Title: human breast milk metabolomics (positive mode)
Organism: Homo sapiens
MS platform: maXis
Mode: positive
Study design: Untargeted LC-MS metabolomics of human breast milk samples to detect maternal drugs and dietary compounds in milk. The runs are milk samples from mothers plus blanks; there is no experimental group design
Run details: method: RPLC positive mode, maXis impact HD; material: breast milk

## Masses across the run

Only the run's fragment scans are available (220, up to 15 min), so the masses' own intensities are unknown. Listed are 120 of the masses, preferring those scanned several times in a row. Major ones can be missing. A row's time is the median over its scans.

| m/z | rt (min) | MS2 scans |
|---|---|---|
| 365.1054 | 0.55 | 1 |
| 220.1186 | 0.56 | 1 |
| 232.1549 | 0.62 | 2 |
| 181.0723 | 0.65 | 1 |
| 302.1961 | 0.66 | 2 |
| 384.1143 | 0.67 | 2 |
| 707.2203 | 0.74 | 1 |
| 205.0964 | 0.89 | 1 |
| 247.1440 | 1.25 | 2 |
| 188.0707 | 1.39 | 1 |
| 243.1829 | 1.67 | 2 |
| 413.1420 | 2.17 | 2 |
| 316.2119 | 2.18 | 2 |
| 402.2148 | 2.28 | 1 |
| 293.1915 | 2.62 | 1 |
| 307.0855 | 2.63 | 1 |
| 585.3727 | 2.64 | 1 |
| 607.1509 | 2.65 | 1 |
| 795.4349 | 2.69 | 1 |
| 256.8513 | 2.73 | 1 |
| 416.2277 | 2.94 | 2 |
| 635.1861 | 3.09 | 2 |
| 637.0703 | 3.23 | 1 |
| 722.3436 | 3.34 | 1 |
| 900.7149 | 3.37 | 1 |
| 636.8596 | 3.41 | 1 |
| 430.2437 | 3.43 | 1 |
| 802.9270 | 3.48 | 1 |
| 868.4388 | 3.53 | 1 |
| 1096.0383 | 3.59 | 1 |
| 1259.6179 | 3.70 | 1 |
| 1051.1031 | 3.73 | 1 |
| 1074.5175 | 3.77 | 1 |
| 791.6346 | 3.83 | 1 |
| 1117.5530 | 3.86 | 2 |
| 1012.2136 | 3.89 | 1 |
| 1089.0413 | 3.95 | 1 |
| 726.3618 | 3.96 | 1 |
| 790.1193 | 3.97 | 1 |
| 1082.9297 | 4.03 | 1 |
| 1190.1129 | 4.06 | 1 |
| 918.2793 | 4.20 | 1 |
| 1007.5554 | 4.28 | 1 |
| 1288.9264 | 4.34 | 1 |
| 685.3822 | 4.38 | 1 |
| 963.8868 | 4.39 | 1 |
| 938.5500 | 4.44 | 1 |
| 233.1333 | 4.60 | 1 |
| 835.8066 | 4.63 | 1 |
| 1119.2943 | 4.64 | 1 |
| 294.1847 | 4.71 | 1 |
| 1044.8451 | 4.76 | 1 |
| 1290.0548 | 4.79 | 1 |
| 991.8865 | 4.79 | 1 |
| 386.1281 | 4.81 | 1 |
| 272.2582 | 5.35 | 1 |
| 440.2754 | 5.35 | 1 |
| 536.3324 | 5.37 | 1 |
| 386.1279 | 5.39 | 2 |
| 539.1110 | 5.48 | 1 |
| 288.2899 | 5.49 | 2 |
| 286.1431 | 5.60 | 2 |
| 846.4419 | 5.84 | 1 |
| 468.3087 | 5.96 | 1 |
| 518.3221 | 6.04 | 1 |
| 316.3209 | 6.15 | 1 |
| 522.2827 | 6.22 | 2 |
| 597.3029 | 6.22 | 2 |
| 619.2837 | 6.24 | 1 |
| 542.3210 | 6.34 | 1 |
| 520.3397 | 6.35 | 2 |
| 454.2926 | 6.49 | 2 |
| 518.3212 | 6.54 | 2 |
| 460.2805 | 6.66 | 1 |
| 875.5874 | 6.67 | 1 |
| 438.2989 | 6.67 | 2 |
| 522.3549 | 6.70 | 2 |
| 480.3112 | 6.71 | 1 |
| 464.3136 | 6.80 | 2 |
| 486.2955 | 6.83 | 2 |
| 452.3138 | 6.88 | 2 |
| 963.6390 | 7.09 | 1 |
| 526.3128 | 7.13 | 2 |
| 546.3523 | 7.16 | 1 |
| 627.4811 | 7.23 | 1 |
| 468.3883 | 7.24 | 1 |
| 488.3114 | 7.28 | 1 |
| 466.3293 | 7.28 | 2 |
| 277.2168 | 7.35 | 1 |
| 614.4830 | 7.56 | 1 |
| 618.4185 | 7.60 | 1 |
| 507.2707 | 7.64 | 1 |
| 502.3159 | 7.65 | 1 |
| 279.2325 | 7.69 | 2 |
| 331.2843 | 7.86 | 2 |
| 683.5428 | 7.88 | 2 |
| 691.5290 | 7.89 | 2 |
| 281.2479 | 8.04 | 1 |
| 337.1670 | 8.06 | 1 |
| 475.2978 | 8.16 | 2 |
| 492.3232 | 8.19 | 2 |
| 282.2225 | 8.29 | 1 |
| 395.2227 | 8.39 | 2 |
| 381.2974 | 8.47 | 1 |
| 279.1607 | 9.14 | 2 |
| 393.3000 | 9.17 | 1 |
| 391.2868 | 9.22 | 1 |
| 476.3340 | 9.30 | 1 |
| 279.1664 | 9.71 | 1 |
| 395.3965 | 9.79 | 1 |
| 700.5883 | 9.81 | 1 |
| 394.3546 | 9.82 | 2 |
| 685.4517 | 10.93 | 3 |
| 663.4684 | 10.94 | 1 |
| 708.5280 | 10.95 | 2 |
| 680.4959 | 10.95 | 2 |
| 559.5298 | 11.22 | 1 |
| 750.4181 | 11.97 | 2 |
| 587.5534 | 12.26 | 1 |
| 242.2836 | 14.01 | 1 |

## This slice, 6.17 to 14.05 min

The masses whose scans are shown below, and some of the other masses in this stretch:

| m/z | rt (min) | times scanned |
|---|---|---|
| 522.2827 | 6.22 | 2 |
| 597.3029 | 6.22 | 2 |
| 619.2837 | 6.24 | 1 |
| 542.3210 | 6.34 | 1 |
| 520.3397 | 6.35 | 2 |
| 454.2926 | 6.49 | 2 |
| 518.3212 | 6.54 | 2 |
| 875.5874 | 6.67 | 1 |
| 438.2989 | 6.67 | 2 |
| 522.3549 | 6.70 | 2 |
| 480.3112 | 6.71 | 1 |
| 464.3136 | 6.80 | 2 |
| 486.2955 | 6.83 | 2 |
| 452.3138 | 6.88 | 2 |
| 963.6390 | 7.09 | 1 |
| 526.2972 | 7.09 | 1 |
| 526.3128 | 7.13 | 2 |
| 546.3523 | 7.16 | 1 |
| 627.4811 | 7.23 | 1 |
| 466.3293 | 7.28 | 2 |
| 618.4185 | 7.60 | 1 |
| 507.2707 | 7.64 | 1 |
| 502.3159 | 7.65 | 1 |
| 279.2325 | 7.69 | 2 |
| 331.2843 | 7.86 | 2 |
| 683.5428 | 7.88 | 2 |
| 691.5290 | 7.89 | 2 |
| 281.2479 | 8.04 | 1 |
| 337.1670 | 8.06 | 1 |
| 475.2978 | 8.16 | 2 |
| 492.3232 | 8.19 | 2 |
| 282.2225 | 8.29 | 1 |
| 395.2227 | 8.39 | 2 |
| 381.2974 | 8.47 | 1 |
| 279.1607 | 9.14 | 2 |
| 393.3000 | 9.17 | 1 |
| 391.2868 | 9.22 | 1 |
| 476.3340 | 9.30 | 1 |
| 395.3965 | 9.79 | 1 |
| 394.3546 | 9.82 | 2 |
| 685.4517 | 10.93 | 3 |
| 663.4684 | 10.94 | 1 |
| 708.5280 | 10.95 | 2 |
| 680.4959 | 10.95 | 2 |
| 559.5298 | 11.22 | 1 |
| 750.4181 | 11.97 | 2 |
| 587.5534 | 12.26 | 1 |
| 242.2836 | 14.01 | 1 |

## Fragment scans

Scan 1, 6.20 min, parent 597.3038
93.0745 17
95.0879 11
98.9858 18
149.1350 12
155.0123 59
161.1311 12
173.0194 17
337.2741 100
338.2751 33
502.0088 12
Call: Assigned ions: 337.2741 C21H37O3+, 98.9858 H4O4P+. Ion formula probably C27H50O12P+.

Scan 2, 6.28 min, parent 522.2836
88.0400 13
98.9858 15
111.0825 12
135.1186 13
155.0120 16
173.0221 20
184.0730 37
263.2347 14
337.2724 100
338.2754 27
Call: Peaks explained: 337.2724 C21H37O3+, 184.0730 C5H15NO4P+. Likely the lipid LPS 18:2 (C24H44NO9P, [M+H]+).

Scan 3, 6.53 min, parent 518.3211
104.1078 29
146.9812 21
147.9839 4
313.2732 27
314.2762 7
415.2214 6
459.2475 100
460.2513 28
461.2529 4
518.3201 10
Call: Fragments: 459.2475 C21H41NaO7P+, 313.2732 C19H37O3+, 104.1078 C5H14NO+. C24H50NO7P, [M+Na]+: LPC 16:0 or an isomer (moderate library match). Branching and the place of the chain on the backbone are not determined. Belongs to lysophosphatidylcholine.

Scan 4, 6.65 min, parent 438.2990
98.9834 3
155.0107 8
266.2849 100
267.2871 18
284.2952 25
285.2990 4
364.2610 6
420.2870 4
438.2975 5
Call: The precursor loses C3H6O2 (methyl acetate or propionic acid) to 364.2610. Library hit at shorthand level: LPE O-16:1 | C21H44NO6P | [M+H]+. Belongs to ether lysophosphatidylethanolamine.

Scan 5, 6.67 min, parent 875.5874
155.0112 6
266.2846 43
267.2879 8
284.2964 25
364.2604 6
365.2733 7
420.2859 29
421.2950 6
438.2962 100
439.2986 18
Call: Comes out with scan 4, and together they fit one molecule, C21H44NO6P, as [M+H]+ there and [2M+H]+ here. That would make the ion C42H89N2O12P2+.

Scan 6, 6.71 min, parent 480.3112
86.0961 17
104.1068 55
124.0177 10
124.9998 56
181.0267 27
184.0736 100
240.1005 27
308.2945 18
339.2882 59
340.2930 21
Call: Assigned product ions: 339.2882 C21H39O3+, 184.0736 C5H15NO4P+, 124.9998 C2H6O4P+, 104.1068 C5H14NO+. Ion formula C23H47NO7P+; adduct and structure open. Likely class: Glycerophospholipids.

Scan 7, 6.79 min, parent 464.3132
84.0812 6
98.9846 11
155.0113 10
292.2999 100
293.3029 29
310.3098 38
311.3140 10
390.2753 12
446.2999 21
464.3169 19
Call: The precursor loses H2O (water) to 446.2999. Level 3: C23H46NO6P | [M+H]+ | LPE O-18:2 or isomer. Double-bond position and branching are not determined.

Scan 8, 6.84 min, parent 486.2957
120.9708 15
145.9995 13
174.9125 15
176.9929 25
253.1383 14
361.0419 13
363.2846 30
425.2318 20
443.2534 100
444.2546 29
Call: Elutes with scan 7, and the two masses fit one molecule, C23H46NO6P, as [M+H]+ there and [M+Na]+ here. That would make the ion C23H46NNaO6P+.

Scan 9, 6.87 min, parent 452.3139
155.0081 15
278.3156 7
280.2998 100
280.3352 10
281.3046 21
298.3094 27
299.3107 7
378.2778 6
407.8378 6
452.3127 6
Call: Peaks explained: 378.2778 C19H41NO4P+, 298.3094 C19H40NO+, 280.2998 C19H38N+. Ion formula probably C22H47NO6P+.

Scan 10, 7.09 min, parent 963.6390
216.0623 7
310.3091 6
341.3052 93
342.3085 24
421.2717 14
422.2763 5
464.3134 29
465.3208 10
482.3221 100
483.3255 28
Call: Assigned ions: 310.3091 C20H40NO+, 216.0623 C5H15NO6P+. Ion formula C46H97N2O14P2+; adduct and structure open. Likely class: Glycerophospholipids.

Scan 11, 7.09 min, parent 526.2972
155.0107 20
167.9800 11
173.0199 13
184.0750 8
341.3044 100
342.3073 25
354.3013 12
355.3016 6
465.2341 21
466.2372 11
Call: Ion formula probably C27H45NO7P+. The call may need more than this one scan.

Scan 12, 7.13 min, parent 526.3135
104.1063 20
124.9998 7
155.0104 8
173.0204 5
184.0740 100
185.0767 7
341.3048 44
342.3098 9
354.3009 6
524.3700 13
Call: Assigned product ions: 354.3009 C21H40NO3+, 341.3048 C21H41O3+, 184.0740 C5H15NO4P+, 155.0104 C3H8O5P+, 124.9998 C2H6O4P+, 104.1063 C5H14NO+. Tentatively the lipid LPS 18:0 (C24H48NO9P, [M+H]+).

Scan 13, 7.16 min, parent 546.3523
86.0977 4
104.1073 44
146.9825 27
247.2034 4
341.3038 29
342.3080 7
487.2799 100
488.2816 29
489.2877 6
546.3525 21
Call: The precursor loses C3H9N (trimethylamine) to 487.2799. Diagnostic: 104.1073 choline. [M+Na]+ of C26H54NO7P. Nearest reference: LPC 18:0; the fit is partial. Branching and the place of the chain on the backbone are not determined.

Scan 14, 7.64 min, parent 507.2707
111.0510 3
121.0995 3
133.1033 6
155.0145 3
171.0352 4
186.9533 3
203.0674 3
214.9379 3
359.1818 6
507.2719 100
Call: Ion formula probably C29H40NaO6+. Another ion of the same compound would help confirm this.

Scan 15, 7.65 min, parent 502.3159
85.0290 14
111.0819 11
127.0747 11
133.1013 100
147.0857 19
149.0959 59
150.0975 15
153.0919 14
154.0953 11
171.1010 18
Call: Peaks explained: 171.1010 C9H15O3+, 149.0959 C10H13O+, 133.1013 C10H13+, 85.0290 C4H5O2+. Tentatively CCCc1ccc(C2OC(C(O)CO)C3OC(c4ccc(CCC)cc4)OC(CCC)C3O2)cc1 or a related isomer (C29H40O6, [M+NH4]+).
Candidates for C29H40O6 [M+NH4]+, with the chance of each:
CCCc1ccc(C2OC(C(O)CO)C3OC(c4ccc(CCC)cc4)OC(CCC)C3O2)cc1, p=0.47
something else, p=0.53

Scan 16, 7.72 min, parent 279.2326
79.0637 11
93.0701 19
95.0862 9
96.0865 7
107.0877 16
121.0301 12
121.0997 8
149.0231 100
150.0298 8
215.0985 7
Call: Ion formula C18H31O2+; adduct and structure open. A better scan would help confirm this. Much of the strong signal is not assigned to this ion.

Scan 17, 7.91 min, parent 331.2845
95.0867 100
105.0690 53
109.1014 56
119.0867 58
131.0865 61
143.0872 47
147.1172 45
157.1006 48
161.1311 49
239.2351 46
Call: Assigned ions: 131.0865 C10H11+, 119.0867 C9H11+, 109.1014 C8H13+, 95.0867 C7H11+. Ion formula probably C19H39O4+.

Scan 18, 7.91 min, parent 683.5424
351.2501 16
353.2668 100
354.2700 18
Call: Ion formula C38H76NaO8+; adduct and structure open.

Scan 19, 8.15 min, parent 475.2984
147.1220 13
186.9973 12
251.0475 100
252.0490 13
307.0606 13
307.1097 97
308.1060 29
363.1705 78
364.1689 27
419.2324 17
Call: Fragments: 419.2324 C24H36O4P+, 363.1705 C20H28O4P+, 307.1097 C16H20O4P+. Ion formula probably C28H44O4P+. Likely class: Organic phosphoric acids and derivatives.
Candidates for C28H43O4P [M+H]+, with the chance of each:
CC(C)(C)CC(C)(C)c1ccc(OP(=O)(O)Oc2ccc(C(C)(C)CC(C)(C)C)cc2)cc1, p=0.34
bis(4-octylphenyl) hydrogen phosphate, CCCCCCCCc1ccc(OP(=O)(O)Oc2ccc(CCCCCCCC)cc2)cc1, p=0.04
bis(4-tert-butylphenyl) 2-ethylhexyl phosphate, CCCCC(CC)COP(=O)(Oc1ccc(C(C)(C)C)cc1)Oc1ccc(C(C)(C)C)cc1, p=0.04
something else, p=0.58

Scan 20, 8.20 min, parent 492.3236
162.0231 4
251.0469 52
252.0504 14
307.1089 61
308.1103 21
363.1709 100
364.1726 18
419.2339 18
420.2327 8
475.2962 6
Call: Fragment formulas: 419.2339 C24H36O4P+, 363.1709 C20H28O4P+, 307.1089 C16H20O4P+, 251.0469 C12H12O4P+. [M+NH4]+ of C28H43O4P; best candidate, uncertain: bis(2,4-ditert-butylphenyl) hydrogen phosphate, CC(C)(C)c1ccc(OP(=O)(O)Oc2ccc(C(C)(C)C)cc2C(C)(C)C)c(C(C)(C)C)c1.
Candidates for C28H43O4P [M+NH4]+, with the chance of each:
bis(2,4-ditert-butylphenyl) hydrogen phosphate, CC(C)(C)c1ccc(OP(=O)(O)Oc2ccc(C(C)(C)C)cc2C(C)(C)C)c(C(C)(C)C)c1, p=0.60
bis(2,6-ditert-butylphenyl) hydrogen phosphate, CC(C)(C)c1cccc(C(C)(C)C)c1OP(=O)(O)Oc1c(C(C)(C)C)cccc1C(C)(C)C, p=0.04
bis(3,5-ditert-butylphenyl) hydrogen phosphate, CC(C)(C)c1cc(OP(=O)(O)Oc2cc(C(C)(C)C)cc(C(C)(C)C)c2)cc(C(C)(C)C)c1, p=0.03
something else, p=0.33

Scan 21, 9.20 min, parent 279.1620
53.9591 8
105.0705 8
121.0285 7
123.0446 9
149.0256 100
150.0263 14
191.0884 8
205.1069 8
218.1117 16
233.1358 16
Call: Fragments: 123.0446 C7H7O2+, 121.0285 C7H5O2+, 105.0705 C8H9+. Ion formula probably C16H23O4+. Much of the strong signal is not assigned to this ion.

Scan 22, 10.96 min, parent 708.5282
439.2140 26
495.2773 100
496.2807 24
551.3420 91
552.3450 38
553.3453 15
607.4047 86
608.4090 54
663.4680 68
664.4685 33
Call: Formula candidates: C37H74NO11+, score 0.28. Mass differences fit C2H7N to 663.4680.

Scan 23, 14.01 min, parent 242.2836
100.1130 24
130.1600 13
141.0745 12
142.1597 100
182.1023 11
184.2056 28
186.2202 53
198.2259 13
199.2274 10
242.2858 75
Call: Fragments: 186.2202 C12H28N+, 142.1597 C9H20N+. Ion formula C16H36N+; adduct and structure open. Likely class: Organonitrogen compounds.

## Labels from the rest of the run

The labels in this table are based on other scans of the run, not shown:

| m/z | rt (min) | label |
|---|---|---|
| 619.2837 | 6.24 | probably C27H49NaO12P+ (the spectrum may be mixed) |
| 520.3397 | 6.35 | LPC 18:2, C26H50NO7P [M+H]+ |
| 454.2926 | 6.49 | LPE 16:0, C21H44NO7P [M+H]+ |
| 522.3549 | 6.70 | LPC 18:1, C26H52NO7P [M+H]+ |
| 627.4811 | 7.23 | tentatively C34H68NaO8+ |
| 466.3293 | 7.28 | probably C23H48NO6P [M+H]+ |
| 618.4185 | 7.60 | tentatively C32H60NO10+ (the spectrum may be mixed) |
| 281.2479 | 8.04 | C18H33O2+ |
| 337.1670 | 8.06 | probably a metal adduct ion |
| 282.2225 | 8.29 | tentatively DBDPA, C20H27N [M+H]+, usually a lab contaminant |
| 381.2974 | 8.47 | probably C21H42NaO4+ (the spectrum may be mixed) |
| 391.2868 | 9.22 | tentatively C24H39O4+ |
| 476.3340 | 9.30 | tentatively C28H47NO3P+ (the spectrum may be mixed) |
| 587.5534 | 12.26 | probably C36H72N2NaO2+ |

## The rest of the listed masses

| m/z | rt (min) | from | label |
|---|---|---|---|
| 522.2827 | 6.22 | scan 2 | likely LPS 18:2, C24H44NO9P [M+H]+ |
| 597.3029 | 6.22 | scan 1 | tentatively C27H50O12P+ |
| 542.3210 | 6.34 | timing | probably [M+Na]+ of the molecule that gives 520.3397 (LPC 18:2) |
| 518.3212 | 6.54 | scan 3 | tentatively LPC 16:0 or an isomer, C24H50NO7P [M+Na]+ |
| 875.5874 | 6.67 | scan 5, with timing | probably [2M+H]+ of the molecule that gives 438.2989 (putatively LPE O-16:1) |
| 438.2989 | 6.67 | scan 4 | putatively LPE O-16:1, C21H44NO6P [M+H]+ |
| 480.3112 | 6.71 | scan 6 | C23H47NO7P+ |
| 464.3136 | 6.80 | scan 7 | tentatively LPE O-18:2 or an isomer, C23H46NO6P [M+H]+ |
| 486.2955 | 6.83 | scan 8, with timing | probably [M+Na]+ of the molecule that gives 464.3136 (tentatively LPE O-18:2 or an isomer) |
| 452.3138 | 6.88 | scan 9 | tentatively C22H47NO6P+ |
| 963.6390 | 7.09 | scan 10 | C46H97N2O14P2+ |
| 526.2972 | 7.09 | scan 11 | tentatively C27H45NO7P+ |
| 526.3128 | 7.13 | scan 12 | tentatively LPS 18:0, C24H48NO9P [M+H]+ |
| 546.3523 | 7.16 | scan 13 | tentatively LPC 18:0 or an isomer, C26H54NO7P [M+Na]+ |
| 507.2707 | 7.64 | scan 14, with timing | probably [M+Na]+ of the molecule that gives 502.3159 (C29H40O6) |
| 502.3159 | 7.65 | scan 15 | tentatively CCCc1ccc(C2OC(C(O)CO)C3OC(c4ccc(CCC)cc4)OC(CCC)C3O2)cc1 or an isomer, C29H40O6 [M+NH4]+ |
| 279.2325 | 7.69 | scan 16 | probably C18H31O2+ (the spectrum may be mixed) |
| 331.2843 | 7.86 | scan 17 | tentatively C19H39O4+ |
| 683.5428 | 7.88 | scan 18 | C38H76NaO8+ |
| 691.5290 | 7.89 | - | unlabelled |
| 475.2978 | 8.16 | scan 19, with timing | probably [M+H]+ of the molecule that gives 492.3232 (C28H43O4P), usually a lab contaminant |
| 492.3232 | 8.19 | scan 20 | tentatively bis(2,4-ditert-butylphenyl) hydrogen phosphate, C28H43O4P [M+NH4]+, usually a lab contaminant |
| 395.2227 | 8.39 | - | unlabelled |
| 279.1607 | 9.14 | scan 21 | tentatively C16H23O4+ (the spectrum may be mixed) |
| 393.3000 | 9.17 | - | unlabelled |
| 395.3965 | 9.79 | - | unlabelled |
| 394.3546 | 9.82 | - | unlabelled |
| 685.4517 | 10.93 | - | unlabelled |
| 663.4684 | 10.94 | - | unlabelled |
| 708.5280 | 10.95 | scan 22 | unlabelled |
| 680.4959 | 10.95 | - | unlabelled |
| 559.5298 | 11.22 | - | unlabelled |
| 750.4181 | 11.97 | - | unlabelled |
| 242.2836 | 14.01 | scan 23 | C16H36N+ |

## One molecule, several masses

- At 6.35 min, 2 masses probably come from one molecule, LPC 18:2 (C26H50NO7P): 520.3397 [M+H]+ and 542.3210 [M+Na]+.
- At 6.67 min, 2 masses probably come from one molecule, putatively LPE O-16:1 (C21H44NO6P): 438.2989 [M+H]+ and 875.5874 [2M+H]+.
- At 6.80 min, 2 masses probably come from one molecule, tentatively LPE O-18:2 or an isomer (C23H46NO6P): 464.3136 [M+H]+ and 486.2955 [M+Na]+.
- At 7.65 min, 2 masses probably come from one molecule, tentatively CCCc1ccc(C2OC(C(O)CO)C3OC(c4ccc(CCC)cc4)OC(CCC)C3O2)cc1 or an isomer (C29H40O6): 502.3159 [M+NH4]+ and 507.2707 [M+Na]+.
- At 8.19 min, 2 masses probably come from one molecule, tentatively bis(2,4-ditert-butylphenyl) hydrogen phosphate (C28H43O4P), usually a lab contaminant: 492.3232 [M+NH4]+ and 475.2978 [M+H]+.